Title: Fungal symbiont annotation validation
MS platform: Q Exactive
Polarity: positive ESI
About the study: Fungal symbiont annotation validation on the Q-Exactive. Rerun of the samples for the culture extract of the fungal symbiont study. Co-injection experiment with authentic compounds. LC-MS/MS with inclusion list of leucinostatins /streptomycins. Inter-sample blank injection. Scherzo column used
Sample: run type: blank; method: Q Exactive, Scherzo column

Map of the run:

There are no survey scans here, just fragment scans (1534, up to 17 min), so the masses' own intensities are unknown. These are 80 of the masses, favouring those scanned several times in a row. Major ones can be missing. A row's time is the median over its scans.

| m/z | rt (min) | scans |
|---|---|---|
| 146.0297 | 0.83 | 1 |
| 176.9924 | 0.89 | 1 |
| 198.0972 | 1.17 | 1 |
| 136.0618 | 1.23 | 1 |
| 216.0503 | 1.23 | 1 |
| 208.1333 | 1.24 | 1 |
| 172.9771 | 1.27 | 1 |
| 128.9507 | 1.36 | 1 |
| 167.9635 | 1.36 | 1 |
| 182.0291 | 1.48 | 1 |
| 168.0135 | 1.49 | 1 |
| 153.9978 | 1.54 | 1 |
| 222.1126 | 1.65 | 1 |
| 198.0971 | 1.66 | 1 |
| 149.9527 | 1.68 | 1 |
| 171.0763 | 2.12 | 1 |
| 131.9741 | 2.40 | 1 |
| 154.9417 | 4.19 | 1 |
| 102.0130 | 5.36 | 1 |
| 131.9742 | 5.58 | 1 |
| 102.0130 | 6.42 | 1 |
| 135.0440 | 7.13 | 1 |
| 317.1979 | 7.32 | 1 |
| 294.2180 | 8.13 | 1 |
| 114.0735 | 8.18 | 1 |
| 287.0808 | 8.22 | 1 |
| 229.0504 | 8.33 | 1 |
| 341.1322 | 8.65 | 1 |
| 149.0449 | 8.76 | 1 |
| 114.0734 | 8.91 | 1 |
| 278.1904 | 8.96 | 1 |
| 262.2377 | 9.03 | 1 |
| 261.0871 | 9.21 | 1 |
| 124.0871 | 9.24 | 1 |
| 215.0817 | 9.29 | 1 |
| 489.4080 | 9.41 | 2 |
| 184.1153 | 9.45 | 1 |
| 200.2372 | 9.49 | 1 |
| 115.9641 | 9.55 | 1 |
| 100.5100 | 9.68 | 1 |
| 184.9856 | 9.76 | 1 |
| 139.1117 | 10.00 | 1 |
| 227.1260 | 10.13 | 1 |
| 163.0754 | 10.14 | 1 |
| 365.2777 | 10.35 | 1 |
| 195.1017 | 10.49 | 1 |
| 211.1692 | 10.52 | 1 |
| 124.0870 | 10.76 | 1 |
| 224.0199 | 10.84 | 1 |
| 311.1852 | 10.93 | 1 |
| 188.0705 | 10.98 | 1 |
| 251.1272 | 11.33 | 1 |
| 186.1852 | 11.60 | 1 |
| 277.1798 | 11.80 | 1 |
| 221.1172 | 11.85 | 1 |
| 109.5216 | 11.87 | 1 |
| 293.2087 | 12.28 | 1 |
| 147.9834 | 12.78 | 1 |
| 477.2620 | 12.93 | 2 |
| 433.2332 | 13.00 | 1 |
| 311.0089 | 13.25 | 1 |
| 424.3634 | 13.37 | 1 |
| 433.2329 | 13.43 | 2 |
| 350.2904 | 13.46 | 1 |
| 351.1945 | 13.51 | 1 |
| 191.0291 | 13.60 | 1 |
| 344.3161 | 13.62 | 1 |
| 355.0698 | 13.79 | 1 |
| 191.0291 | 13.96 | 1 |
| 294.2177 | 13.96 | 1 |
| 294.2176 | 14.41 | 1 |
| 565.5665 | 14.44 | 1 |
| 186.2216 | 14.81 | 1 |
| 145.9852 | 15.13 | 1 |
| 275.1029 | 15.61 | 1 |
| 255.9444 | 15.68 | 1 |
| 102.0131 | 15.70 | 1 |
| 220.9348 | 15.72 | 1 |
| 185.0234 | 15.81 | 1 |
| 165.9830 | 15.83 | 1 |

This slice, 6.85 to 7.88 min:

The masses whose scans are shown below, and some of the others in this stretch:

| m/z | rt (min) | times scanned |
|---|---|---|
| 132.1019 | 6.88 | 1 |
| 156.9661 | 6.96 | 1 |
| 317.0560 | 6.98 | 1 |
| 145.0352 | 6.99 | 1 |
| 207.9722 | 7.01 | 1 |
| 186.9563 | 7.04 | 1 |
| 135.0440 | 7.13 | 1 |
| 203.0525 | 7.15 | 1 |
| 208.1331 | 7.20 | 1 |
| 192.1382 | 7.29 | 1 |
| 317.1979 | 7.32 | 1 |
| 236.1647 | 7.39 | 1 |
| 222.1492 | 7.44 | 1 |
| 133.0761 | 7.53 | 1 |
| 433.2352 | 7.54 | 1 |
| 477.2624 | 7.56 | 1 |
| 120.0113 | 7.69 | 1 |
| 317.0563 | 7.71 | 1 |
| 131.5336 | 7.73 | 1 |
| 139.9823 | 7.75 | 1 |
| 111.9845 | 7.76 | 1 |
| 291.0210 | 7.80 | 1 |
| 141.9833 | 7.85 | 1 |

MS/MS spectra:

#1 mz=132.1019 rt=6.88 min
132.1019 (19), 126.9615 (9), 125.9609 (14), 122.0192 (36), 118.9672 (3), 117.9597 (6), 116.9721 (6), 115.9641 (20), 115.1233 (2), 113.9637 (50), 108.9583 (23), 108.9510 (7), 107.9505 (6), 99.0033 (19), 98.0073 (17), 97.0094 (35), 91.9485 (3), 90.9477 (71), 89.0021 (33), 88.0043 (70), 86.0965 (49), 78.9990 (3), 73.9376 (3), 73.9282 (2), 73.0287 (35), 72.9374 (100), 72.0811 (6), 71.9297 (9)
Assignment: Composition C6H14NO2+; not identified further. Much of the strong signal is not assigned to this ion.

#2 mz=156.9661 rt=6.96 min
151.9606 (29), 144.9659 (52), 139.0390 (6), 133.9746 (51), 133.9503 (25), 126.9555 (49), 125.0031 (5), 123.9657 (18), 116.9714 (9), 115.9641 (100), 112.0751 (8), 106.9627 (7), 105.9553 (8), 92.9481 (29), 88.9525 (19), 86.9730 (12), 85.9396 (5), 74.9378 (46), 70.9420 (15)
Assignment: Likely inorganic or metal-containing ion. Confidence 0.80.

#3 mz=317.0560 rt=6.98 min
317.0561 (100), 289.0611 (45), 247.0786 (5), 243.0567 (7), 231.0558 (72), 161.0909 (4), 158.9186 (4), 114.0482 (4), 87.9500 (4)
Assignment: Precursor loses CO to 289.0611, C3H2O3 to 231.0558.

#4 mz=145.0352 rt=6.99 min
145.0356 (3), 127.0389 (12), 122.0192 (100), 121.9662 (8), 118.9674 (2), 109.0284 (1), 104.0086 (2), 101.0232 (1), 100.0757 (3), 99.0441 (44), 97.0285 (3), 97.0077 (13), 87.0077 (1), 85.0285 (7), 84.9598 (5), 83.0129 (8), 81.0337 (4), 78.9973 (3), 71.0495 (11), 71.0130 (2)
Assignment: No confident match or formula.

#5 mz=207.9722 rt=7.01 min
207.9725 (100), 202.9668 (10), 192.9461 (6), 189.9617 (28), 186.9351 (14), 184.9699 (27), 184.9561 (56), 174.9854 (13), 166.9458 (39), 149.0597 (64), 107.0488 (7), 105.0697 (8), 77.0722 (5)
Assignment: Likely inorganic or metal-containing ion. Confidence 0.80.

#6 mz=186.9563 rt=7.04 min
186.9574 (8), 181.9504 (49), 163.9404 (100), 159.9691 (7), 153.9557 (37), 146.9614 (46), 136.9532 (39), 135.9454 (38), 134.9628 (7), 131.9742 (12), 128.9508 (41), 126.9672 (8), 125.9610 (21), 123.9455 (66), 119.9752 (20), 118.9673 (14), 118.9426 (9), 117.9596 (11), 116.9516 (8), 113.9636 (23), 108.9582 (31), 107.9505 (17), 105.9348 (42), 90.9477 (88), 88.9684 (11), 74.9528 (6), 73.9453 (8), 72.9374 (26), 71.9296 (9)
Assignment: Likely inorganic or metal-containing ion. Confidence 0.80.

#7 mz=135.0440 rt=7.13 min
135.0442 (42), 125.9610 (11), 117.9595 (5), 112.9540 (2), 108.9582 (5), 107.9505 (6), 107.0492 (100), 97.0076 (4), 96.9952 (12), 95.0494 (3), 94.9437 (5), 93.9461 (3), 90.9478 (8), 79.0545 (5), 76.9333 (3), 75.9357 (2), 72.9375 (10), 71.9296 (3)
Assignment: Composition C8H7O2+; not identified further. Confidence 1.00.
Structure candidates, most likely first:
- Mandelic acid, O=C(O)C(O)c1ccccc1 as [M+H-H2O]+ (0.09)
- Phenoxyacetic acid, O=C(O)COc1ccccc1 as [M+H-H2O]+ (0.05)
- 4-hydroxyphenylacetic acid, O=C(O)Cc1ccc(O)cc1 as [M+H-H2O]+ (0.04)
- 2-Coumaranone, O=C1Cc2ccccc2O1 as [M+H]+ (0.04)
- 3-Hydroxyphenylacetic acid, O=C(O)Cc1cccc(O)c1 as [M+H-H2O]+ (0.03)
- something else (0.75)
Peaks:
- 135.0442 C8H7O2+ (precursor)
- 107.0492 C7H7O+
- 79.0545 C6H7+

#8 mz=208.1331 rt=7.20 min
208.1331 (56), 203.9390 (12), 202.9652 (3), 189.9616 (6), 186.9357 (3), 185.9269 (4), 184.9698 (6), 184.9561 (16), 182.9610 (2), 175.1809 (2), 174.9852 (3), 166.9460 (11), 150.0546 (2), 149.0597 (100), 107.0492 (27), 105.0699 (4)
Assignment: Composition C12H18NO2+; not identified further. Confidence 0.99.
Structure candidates, most likely first:
- C[N+](C)(C)Cc1ccc(CC(=O)O)cc1 as [M]+ (in silico) (0.10)
- Phenylalanine betaine, C[N+](C)(C)C(Cc1ccccc1)C(=O)[O-] as [M]+ (0.05)
- something else (0.85)
Peaks:
- 208.1331 C12H18NO2+ (precursor)
- 149.0597 C9H9O2+
- 107.0492 C7H7O+
- 105.0699 C8H9+

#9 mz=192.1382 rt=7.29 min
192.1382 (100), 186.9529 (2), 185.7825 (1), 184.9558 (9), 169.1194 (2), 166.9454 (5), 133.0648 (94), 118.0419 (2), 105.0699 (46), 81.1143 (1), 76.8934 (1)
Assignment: Composition C12H18NO+; not identified further. Confidence 1.00.
Structure candidates for C12H18NO [M]+, most likely first:
- (4-acetylphenyl)methyl-trimethylazanium, CC(=O)c1ccc(C[N+](C)(C)C)cc1 (0.41)
- something else (0.59)
Peaks:
- 192.1382 C12H18NO+ (precursor)
- 133.0648 C9H9O+
- 105.0699 C8H9+

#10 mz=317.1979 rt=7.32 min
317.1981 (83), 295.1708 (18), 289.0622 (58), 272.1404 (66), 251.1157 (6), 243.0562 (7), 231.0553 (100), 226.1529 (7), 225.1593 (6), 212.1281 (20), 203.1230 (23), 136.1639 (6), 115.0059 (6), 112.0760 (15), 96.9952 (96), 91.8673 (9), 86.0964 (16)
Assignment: Precursor loses C2H7N to 272.1404.

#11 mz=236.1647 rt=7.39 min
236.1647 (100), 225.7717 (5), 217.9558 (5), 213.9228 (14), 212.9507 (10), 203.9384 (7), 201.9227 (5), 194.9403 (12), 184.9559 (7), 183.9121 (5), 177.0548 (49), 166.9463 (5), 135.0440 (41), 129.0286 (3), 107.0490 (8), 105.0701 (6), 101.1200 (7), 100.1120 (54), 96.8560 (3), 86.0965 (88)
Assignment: Tentative composition C14H22NO2+. Confidence 0.51.
Structure candidates for C14H22NO2 [M]+, most likely first:
- (4-carboxyphenyl)methyl-triethylazanium, CC[N+](CC)(CC)Cc1ccc(C(=O)O)cc1 (0.10)
- [carboxy(phenyl)methyl]-triethylazanium, CC[N+](CC)(CC)C(C(=O)O)c1ccccc1 (0.07)
- something else (0.83)
Peaks:
- 236.1647 C14H22NO2+ (precursor)
- 135.0440 C8H7O2+
- 107.0490 C7H7O+
- 105.0701 C8H9+
- 100.1120 C6H14N+
- 86.0965 C5H12N+

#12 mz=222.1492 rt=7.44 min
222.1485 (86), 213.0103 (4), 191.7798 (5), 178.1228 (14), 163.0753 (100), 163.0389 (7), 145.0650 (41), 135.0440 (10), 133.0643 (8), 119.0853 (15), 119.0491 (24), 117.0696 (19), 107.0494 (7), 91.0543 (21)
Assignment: Composition C13H20NO2+; not identified further. Confidence 1.00.
Peaks:
- 222.1485 C13H20NO2+ (precursor)
- 178.1228 C11H16NO+
- 163.0753 C10H11O2+
- 145.0650 C10H9O+
- 135.0440 C8H7O2+
- 133.0643 C9H9O+
- 119.0853 C9H11+
- 119.0491 C8H7O+
- 117.0696 C9H9+
- 107.0494 C7H7O+
- 91.0543 C7H7+

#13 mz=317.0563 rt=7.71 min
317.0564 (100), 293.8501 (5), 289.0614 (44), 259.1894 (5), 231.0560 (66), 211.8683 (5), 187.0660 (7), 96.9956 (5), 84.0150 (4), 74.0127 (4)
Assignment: Precursor loses CO to 289.0614, C3H2O3 to 231.0560.

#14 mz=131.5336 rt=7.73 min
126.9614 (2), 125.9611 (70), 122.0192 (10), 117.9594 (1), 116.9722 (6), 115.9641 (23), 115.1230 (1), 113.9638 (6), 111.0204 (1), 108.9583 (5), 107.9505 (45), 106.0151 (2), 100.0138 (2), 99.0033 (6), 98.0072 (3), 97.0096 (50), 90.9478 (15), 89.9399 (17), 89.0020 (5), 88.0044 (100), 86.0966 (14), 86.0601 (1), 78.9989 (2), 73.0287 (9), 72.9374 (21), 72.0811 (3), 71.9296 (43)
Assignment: Likely inorganic or metal-containing ion. A better scan would help confirm this. Confidence 0.78.

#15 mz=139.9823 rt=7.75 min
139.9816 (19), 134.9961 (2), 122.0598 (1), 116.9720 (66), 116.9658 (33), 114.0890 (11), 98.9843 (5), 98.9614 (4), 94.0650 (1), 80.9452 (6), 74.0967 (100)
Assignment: Likely inorganic or metal-containing ion. Confidence 0.80.

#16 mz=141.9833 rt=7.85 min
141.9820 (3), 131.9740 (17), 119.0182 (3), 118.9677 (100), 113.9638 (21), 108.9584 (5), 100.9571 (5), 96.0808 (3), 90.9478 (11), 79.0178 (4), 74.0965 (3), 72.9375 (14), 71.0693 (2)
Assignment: Likely inorganic or metal-containing ion. Confidence 0.80.

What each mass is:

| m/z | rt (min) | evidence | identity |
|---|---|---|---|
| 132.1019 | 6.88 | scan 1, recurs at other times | probably C6H14NO2+ (the spectrum may be mixed) (perhaps background, or a peak's tail) |
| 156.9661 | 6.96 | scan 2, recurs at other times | probably an inorganic or metal-containing ion (perhaps background, or a peak's tail) |
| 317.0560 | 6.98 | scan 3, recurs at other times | unknown (perhaps background, or a peak's tail) |
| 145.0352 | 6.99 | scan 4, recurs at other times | unknown (perhaps background, or a peak's tail) |
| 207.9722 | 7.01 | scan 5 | probably an inorganic or metal-containing ion |
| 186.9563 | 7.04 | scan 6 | probably an inorganic or metal-containing ion |
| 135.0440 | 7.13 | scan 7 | C8H7O2+ |
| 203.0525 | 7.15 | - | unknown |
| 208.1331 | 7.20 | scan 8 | C12H18NO2+ |
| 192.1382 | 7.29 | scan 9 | C12H18NO+ |
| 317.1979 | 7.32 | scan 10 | unknown |
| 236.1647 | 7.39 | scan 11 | tentatively C14H22NO2+ |
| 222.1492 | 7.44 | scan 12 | C13H20NO2+ |
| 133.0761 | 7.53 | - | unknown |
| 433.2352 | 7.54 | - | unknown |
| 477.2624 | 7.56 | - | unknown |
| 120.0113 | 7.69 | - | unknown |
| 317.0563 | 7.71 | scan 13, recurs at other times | unknown (perhaps background, or a peak's tail) |
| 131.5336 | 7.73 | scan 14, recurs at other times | probably an inorganic or metal-containing ion (perhaps background, or a peak's tail) |
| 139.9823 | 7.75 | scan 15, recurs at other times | probably an inorganic or metal-containing ion (perhaps background, or a peak's tail) |
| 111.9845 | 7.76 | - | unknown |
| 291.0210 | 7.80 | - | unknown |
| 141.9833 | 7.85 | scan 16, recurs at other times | probably an inorganic or metal-containing ion (perhaps background, or a peak's tail) |